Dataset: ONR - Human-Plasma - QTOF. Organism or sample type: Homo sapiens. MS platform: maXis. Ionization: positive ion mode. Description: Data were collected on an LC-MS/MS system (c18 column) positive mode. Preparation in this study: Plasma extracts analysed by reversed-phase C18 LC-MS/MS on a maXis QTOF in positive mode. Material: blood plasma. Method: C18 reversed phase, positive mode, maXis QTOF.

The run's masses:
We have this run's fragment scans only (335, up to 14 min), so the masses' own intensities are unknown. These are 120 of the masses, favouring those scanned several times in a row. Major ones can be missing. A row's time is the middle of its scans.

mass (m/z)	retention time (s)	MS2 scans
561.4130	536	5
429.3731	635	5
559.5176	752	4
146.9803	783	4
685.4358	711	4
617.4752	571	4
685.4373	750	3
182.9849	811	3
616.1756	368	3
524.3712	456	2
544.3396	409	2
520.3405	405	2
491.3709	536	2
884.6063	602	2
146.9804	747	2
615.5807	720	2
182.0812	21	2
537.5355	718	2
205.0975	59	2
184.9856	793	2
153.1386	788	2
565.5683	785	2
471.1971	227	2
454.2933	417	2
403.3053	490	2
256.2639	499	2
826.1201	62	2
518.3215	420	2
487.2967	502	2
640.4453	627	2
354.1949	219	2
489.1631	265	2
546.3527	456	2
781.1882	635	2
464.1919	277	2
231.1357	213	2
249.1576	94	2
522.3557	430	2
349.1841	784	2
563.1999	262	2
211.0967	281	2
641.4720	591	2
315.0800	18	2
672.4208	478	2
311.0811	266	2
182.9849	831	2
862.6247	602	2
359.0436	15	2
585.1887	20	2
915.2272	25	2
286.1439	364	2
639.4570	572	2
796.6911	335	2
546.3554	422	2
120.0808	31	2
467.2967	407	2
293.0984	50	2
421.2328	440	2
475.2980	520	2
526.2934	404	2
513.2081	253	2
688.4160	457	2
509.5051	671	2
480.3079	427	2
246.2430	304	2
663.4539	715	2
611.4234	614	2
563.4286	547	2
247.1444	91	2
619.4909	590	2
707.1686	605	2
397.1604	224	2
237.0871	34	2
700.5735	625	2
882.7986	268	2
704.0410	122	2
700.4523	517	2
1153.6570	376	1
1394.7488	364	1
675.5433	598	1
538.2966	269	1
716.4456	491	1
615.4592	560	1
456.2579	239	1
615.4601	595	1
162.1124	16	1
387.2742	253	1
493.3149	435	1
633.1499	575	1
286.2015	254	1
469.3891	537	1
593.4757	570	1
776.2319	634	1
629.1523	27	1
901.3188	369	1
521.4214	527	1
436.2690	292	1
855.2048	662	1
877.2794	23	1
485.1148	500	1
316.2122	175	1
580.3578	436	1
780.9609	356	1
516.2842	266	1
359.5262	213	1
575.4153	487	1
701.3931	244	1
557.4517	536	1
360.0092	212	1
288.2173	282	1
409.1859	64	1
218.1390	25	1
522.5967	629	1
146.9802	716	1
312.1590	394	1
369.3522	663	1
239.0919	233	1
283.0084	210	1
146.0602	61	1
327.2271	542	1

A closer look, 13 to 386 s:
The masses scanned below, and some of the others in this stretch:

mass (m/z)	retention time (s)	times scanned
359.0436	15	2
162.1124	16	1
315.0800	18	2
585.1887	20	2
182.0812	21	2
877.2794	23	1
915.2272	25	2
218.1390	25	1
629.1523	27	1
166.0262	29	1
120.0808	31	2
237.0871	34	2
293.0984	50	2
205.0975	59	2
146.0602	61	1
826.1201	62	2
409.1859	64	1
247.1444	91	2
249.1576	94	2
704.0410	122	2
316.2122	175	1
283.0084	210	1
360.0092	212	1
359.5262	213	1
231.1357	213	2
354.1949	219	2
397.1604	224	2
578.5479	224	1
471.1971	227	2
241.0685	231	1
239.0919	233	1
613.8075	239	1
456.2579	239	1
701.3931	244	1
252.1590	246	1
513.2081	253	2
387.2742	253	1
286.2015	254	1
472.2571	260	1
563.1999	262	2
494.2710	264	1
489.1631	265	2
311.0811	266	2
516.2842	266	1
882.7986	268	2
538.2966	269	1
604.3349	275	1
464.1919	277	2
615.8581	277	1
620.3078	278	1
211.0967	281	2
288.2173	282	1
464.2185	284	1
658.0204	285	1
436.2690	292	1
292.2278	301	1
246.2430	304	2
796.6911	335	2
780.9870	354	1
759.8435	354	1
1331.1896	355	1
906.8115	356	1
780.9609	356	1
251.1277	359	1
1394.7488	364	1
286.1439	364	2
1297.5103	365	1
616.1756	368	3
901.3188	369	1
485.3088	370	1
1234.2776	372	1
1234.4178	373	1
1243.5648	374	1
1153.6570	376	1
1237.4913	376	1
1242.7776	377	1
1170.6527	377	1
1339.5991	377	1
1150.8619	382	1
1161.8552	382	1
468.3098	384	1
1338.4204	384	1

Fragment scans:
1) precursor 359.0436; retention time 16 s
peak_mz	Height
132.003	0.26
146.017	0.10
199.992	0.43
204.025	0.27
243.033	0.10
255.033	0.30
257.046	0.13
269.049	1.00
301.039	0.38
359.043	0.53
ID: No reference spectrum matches. Candidate ion formulas, none certain: C9H12N4NaO10+ 0.09.

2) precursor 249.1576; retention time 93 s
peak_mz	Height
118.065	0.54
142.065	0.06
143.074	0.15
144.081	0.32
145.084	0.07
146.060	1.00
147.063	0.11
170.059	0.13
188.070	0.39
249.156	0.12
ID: Tentative composition C12H22N2NaO2+. This ion alone may not settle the call. Some main peaks are unassigned, so the spectrum may be mixed.

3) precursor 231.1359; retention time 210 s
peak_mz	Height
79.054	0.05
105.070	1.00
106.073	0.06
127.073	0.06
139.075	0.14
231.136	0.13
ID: Tentatively 2-N-[(2-methylphenyl)methyl]-1,3,5-triazine-2,4,6-triamine, Cc1ccccc1CNc1nc(N)nc(N)n1 (C11H14N6, [M+H]+).
Structure candidates for C11H14N6 [M+H]+, most likely first:
  2-N-[(2-methylphenyl)methyl]-1,3,5-triazine-2,4,6-triamine, Cc1ccccc1CNc1nc(N)nc(N)n1 0.51
  2-N-[(4-methylphenyl)methyl]-1,3,5-triazine-2,4,6-triamine, Cc1ccc(CNc2nc(N)nc(N)n2)cc1 0.04
  something else 0.45
Peaks:
  79.054 C6H7+ (loss of C5H8N6)
  231.136 C11H15N6+ (precursor)

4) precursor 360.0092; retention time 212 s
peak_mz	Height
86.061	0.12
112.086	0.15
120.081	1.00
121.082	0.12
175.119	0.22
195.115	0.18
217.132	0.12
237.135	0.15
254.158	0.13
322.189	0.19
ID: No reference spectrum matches. No confident formula. Small ions: 120.081 C8H10N+. Often a marker: 120.081 (phenylalanine immonium); isomers are possible.

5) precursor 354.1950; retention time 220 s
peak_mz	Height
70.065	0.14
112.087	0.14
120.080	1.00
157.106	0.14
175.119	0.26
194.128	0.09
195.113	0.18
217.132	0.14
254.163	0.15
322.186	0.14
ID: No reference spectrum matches. No confident formula. Small ions: 120.080 C8H10N+, 112.087 C5H10N3+, 70.065 C4H8N+. Often a marker: 120.080 (phenylalanine immonium); isomers are possible.

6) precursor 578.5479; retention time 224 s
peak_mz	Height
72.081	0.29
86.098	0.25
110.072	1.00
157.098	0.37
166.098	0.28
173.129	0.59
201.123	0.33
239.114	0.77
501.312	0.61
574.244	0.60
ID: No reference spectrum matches. No confident formula. Small ions: 173.129 C8H17N2O2+, 166.098 C8H12N3O+, 157.098 C7H13N2O2+, 110.072 C5H8N3+, 72.081 C4H10N+. Often a marker: 110.072 (histidine immonium); isomers are possible.

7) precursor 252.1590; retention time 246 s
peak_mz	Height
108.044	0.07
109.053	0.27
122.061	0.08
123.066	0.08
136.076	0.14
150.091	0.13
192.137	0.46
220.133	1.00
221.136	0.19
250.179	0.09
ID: Ion C14H22NO3+, likely [M+H]+ of C14H21NO3; structure open.
Structure candidates for C14H21NO3 [M+H]+, most likely first:
  COC(=O)CCCCCCCc1ccc(O)cn1 (in silico) 0.15
  something else 0.85
Peaks:
  108.044 C6H6NO+ (loss of C8H16O2)
  109.053 C6H7NO+•
  122.061 C7H8NO+ (loss of C7H14O2)
  136.076 C8H10NO+ (loss of C6H12O2)
  150.091 C9H12NO+ (loss of C5H10O2)
  192.137 C12H18NO+ (loss of C2H4O2)
  220.133 C13H18NO2+ (loss of CH4O)

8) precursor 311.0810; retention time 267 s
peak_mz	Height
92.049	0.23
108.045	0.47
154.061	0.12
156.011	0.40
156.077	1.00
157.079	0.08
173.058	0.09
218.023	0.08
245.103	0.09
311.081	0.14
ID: The ion is C12H15N4O4S+. Class: Benzene and substituted derivatives.
Peaks:
  92.049 C6H6N+
  108.045 C6H6NO+
  154.061 C6H8N3O2+ (loss of C6H7NO2S)
  156.011 C6H6NO2S+ (loss of C6H9N3O2)
  156.077 C6H10N3O2+ (loss of C6H5NO2S)
  218.023 C6H8N3O4S+ (loss of C6H7N)
  245.103 C12H13N4O2+ (loss of H2O2S)
  311.081 C12H15N4O4S+ (precursor)

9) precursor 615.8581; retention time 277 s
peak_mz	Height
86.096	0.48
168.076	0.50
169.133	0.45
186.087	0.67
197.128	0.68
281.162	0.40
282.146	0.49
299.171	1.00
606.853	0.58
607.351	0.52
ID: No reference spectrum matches. No confident formula. Small ions: 86.096 C5H12N+. Often a marker: 86.096 (leucine or isoleucine immonium); isomers are possible.

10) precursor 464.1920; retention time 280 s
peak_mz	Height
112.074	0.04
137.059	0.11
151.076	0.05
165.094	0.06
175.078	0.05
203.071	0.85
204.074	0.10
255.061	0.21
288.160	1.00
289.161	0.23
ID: Ion C23H30NO9+, likely [M+H]+ of C23H29NO9; structure open. Class: Organooxygen compounds. This scan alone may not settle the call.
Structure candidates for C23H29NO9 [M+H]+, most likely first:
  COc1cc(C=CC=CC(=O)N2CCCCC2)ccc1OC1OC(C(=O)O)C(O)C(O)C1O (in silico) 0.18
  something else 0.82
Peaks:
  137.059 C8H9O2+
  151.076 C9H11O2+
  203.071 C12H11O3+
  288.160 C17H22NO3+ (loss of C6H8O6)

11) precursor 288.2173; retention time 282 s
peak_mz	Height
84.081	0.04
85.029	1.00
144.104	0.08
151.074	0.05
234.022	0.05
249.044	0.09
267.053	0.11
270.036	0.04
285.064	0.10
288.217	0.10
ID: The ion is C15H30NO4+.
Peaks:
  84.081 C5H10N+
  85.029 C4H5O2+
  288.217 C15H30NO4+ (precursor)

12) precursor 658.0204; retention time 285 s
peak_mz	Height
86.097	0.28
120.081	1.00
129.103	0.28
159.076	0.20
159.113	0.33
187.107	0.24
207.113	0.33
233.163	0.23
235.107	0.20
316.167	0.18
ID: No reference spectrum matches. No confident formula. Small ions: 159.113 C7H15N2O2+, 120.081 C8H10N+, 86.097 C5H12N+. Often a marker: 120.081 (phenylalanine immonium), 86.097 (leucine or isoleucine immonium); isomers are possible.

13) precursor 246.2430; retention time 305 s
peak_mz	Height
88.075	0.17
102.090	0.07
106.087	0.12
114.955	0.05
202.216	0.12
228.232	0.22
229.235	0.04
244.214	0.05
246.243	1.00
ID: The ion is C14H32NO2+. This scan alone may not settle the call.
Peaks:
  202.216 C12H28NO+ (loss of C2H4O)
  228.232 C14H30NO+ (loss of H2O)
  246.243 C14H32NO2+ (precursor)

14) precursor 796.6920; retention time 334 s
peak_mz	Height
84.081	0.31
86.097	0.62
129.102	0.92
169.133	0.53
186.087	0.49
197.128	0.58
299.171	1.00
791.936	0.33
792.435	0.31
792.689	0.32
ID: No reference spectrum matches. No confident formula. Small ions: 169.133 C9H17N2O+, 129.102 C6H13N2O+, 86.097 C5H12N+, 84.081 C5H10N+. Often a marker: 86.097 (leucine or isoleucine immonium), 84.081 (lysine or pipecolate immonium); isomers are possible.

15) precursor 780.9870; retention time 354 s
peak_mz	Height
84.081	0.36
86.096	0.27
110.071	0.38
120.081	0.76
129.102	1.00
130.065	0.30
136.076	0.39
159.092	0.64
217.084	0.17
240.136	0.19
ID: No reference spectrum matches. No confident formula. Small ions: 159.092 C10H11N2+, 136.076 C8H10NO+, 130.065 C9H8N+, 129.102 C6H13N2O+, 120.081 C8H10N+, 110.071 C5H8N3+, 86.096 C5H12N+, 84.081 C5H10N+. Often a marker: 159.092 (tryptophan immonium), 136.076 (tyrosine immonium), 130.065 (indole methylene); isomers are possible.

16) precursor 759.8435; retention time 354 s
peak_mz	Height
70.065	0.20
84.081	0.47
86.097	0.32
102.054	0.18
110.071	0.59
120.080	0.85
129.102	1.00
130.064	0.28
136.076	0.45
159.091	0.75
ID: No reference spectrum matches. No confident formula. Small ions: 159.091 C10H11N2+, 136.076 C8H10NO+, 129.102 C6H13N2O+, 120.080 C8H10N+, 110.071 C5H8N3+, 102.054 C4H8NO2+, 86.097 C5H12N+, 84.081 C5H10N+, 70.065 C4H8N+. Often a marker: 159.091 (tryptophan immonium), 136.076 (tyrosine immonium), 120.080 (phenylalanine immonium); isomers are possible.

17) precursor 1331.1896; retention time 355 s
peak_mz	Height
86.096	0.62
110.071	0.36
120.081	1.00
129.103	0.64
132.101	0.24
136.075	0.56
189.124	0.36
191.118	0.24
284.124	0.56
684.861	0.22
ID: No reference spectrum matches. No confident formula. Small ions: 129.103 C6H13N2O+, 120.081 C8H10N+, 110.071 C5H8N3+, 86.096 C5H12N+. Often a marker: 120.081 (phenylalanine immonium), 110.071 (histidine immonium), 86.096 (leucine or isoleucine immonium); isomers are possible.

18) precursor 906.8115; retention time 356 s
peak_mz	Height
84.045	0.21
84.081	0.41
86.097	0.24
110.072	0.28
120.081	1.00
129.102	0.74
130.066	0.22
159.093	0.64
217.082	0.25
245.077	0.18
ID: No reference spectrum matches. No confident formula. Small ions: 129.102 C6H13N2O+, 120.081 C8H10N+, 84.045 C4H6NO+. Often a marker: 120.081 (phenylalanine immonium), 84.045 (glutamate or glutamine fragment); isomers are possible.

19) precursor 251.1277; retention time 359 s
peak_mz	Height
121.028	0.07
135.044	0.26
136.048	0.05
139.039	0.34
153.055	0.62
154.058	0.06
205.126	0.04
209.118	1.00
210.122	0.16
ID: Ion C14H19O4+, likely [M+H]+ of C14H18O4; structure open.
Peaks:
  121.028 C7H5O2+ (loss of C7H14O2)
  135.044 C8H7O2+ (loss of C6H12O2)
  139.039 C7H7O3+ (loss of C7H12O)
  153.055 C8H9O3+ (loss of C6H10O)
  209.118 C12H17O3+ (loss of C2H2O)

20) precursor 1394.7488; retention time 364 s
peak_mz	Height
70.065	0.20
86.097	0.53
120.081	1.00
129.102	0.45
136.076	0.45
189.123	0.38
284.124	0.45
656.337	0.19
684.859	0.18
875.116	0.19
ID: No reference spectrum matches. No confident formula. Small ions: 136.076 C8H10NO+, 120.081 C8H10N+, 86.097 C5H12N+, 70.065 C4H8N+. Often a marker: 136.076 (tyrosine immonium), 120.081 (phenylalanine immonium), 70.065 (proline immonium); isomers are possible.

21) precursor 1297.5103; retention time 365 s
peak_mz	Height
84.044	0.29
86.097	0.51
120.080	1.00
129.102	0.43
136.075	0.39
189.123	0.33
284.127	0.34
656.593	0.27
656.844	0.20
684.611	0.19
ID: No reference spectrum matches. No confident formula. Small ions: 136.075 C8H10NO+, 120.080 C8H10N+. Often a marker: 136.075 (tyrosine immonium), 120.080 (phenylalanine immonium); isomers are possible.

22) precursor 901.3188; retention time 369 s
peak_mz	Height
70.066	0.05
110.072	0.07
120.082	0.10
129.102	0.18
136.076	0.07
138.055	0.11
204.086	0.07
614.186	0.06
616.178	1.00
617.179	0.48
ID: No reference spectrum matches. No confident formula. Small ions: 138.055 C7H8NO2+, 136.076 C8H10NO+, 129.102 C6H13N2O+, 70.066 C4H8N+.

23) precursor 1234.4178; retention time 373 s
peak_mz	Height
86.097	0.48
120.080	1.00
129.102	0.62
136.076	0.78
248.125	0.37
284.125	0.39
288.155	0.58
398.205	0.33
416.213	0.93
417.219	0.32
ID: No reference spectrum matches. No confident formula. Small ions: 136.076 C8H10NO+, 129.102 C6H13N2O+, 120.080 C8H10N+, 86.097 C5H12N+. Often a marker: 136.076 (tyrosine immonium), 120.080 (phenylalanine immonium); isomers are possible.

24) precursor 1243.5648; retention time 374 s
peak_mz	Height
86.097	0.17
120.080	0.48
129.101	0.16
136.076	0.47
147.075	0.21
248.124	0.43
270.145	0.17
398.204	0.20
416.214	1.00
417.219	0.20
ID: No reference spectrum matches. No confident formula. Small ions: 136.076 C8H10NO+, 120.080 C8H10N+. Often a marker: 136.076 (tyrosine immonium), 120.080 (phenylalanine immonium); isomers are possible.

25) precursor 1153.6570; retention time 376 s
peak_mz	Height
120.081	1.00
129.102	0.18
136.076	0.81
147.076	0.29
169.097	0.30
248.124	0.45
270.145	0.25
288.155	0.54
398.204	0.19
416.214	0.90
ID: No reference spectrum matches. No confident formula. Small ions: 169.097 C8H13N2O2+, 136.076 C8H10NO+, 129.102 C6H13N2O+, 120.081 C8H10N+. Often a marker: 136.076 (tyrosine immonium), 120.081 (phenylalanine immonium); isomers are possible.

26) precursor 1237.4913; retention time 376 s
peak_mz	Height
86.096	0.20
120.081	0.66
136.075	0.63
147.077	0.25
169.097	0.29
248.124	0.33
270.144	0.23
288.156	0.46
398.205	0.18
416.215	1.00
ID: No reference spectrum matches. No confident formula. Small ions: 169.097 C8H13N2O2+, 147.077 C5H11N2O3+, 136.075 C8H10NO+, 120.081 C8H10N+, 86.096 C5H12N+. Often a marker: 136.075 (tyrosine immonium), 120.081 (phenylalanine immonium), 86.096 (leucine or isoleucine immonium); isomers are possible.

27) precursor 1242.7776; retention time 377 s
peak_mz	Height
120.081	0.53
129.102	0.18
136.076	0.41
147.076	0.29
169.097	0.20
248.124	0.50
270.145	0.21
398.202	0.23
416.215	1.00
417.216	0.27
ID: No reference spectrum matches. No confident formula. Small ions: 169.097 C8H13N2O2+, 147.076 C5H11N2O3+, 136.076 C8H10NO+, 129.102 C6H13N2O+, 120.081 C8H10N+. Often a marker: 136.076 (tyrosine immonium), 120.081 (phenylalanine immonium); isomers are possible.

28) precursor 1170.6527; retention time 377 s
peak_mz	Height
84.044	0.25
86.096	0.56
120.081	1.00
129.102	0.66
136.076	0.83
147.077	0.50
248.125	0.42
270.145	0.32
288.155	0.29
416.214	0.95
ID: Tentative composition C55H88N13O15+.
Peaks:
  84.044 C4H6NO+
  86.096 C5H12N+
  120.081 C8H10N+
  129.102 C6H13N2O+
  136.076 C8H10NO+
  147.077 C5H11N2O3+
  248.125 C10H14N7O+
  288.155 C12H22N3O5+

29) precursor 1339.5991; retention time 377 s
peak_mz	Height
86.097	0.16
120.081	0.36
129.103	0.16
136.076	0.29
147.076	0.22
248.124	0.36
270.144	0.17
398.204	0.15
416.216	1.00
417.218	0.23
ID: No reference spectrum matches. No confident formula. Small ions: 147.076 C5H11N2O3+, 136.076 C8H10NO+, 129.103 C6H13N2O+, 120.081 C8H10N+, 86.097 C5H12N+. Often a marker: 136.076 (tyrosine immonium), 120.081 (phenylalanine immonium), 86.097 (leucine or isoleucine immonium); isomers are possible.

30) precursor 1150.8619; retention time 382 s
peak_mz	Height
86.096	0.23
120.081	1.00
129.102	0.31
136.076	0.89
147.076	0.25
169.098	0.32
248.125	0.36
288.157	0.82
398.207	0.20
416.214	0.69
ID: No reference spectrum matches. No confident formula. Small ions: 136.076 C8H10NO+, 120.081 C8H10N+, 86.096 C5H12N+. Often a marker: 136.076 (tyrosine immonium), 120.081 (phenylalanine immonium), 86.096 (leucine or isoleucine immonium); isomers are possible.

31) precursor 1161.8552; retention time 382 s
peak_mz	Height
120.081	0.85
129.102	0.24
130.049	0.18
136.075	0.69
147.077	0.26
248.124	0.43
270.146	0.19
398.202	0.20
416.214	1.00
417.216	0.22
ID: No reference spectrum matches. No confident formula. Small ions: 147.077 C5H11N2O3+, 136.075 C8H10NO+, 130.049 C5H8NO3+, 129.102 C6H13N2O+, 120.081 C8H10N+. Often a marker: 136.075 (tyrosine immonium), 120.081 (phenylalanine immonium); isomers are possible.

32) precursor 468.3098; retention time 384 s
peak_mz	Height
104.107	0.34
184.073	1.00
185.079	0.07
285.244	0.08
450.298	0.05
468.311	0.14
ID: Fragments are those of a lysophosphatidylcholine. Mass fits LPC 14:0, C22H46NO7P, as [M+H]+. Branching and the place of the chain on the backbone are not determined.
Peaks:
  104.107 C5H14NO+
  184.073 C5H15NO4P+
  450.298 C22H45NO6P+ (loss of H2O)
  468.311 C22H47NO7P+ (precursor)

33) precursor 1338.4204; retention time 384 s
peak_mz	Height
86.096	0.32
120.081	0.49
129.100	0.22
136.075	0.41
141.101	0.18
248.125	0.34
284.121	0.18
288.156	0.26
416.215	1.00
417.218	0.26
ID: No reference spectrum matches. No confident formula. Small ions: 136.075 C8H10NO+, 120.081 C8H10N+, 86.096 C5H12N+. Often a marker: 136.075 (tyrosine immonium), 120.081 (phenylalanine immonium), 86.096 (leucine or isoleucine immonium); isomers are possible.

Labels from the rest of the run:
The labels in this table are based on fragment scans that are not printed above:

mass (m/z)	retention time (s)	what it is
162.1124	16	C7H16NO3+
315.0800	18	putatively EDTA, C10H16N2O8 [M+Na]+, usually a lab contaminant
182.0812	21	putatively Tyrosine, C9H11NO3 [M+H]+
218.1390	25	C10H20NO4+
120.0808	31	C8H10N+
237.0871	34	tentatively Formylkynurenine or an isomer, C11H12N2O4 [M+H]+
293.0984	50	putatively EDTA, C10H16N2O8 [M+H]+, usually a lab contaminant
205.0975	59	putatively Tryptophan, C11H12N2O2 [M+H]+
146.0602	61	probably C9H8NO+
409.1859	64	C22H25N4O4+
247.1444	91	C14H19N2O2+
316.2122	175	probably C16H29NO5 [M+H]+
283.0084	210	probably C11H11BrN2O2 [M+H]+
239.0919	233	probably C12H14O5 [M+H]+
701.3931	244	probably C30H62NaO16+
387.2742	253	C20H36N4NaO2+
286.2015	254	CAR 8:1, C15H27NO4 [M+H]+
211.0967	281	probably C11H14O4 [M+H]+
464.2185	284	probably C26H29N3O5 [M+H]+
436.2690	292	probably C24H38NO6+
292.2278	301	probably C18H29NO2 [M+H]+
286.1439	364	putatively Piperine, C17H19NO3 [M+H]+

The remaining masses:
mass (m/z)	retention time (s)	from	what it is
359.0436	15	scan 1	unknown
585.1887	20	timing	probably [2M+H]+ of the molecule that gives 315.0800 (putatively EDTA), usually a lab contaminant
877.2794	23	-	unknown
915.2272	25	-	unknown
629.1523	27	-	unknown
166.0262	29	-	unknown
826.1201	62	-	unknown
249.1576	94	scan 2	tentatively C12H22N2NaO2+ (the spectrum may be mixed)
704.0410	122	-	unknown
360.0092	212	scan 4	unknown
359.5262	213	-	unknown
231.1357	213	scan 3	tentatively 2-N-[(2-methylphenyl)methyl]-1,3,5-triazine-2,4,6-triamine, C11H14N6 [M+H]+
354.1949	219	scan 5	unknown
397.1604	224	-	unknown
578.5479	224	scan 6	unknown
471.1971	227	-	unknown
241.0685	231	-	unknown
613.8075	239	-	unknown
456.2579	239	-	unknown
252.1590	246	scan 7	probably C14H21NO3 [M+H]+
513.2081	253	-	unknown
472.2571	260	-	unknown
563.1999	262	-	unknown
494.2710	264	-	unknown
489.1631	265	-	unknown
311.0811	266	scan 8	C12H15N4O4S+
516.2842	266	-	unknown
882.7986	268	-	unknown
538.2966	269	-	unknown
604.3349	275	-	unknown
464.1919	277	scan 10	probably C23H29NO9 [M+H]+
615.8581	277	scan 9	unknown
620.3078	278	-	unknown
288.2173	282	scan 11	C15H30NO4+
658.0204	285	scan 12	unknown
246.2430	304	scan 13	probably C14H32NO2+
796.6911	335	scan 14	unknown
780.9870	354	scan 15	unknown
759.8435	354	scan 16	unknown
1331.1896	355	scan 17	unknown
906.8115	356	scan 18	unknown
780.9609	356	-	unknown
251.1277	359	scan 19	probably C14H18O4 [M+H]+
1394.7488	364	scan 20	unknown
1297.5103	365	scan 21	unknown
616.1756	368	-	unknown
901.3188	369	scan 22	unknown
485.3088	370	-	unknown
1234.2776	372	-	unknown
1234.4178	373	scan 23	unknown
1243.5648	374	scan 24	unknown
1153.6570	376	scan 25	unknown
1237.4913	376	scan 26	unknown
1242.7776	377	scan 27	unknown
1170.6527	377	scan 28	tentatively C55H88N13O15+
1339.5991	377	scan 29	unknown
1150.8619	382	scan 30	unknown
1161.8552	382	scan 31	unknown
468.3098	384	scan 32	LPC 14:0, C22H46NO7P [M+H]+
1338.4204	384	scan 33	unknown

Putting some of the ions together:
- At 18 s, 2 masses probably come from one molecule, putatively EDTA (C10H16N2O8), usually a lab contaminant: 315.0800 [M+Na]+ and 585.1887 [2M+H]+.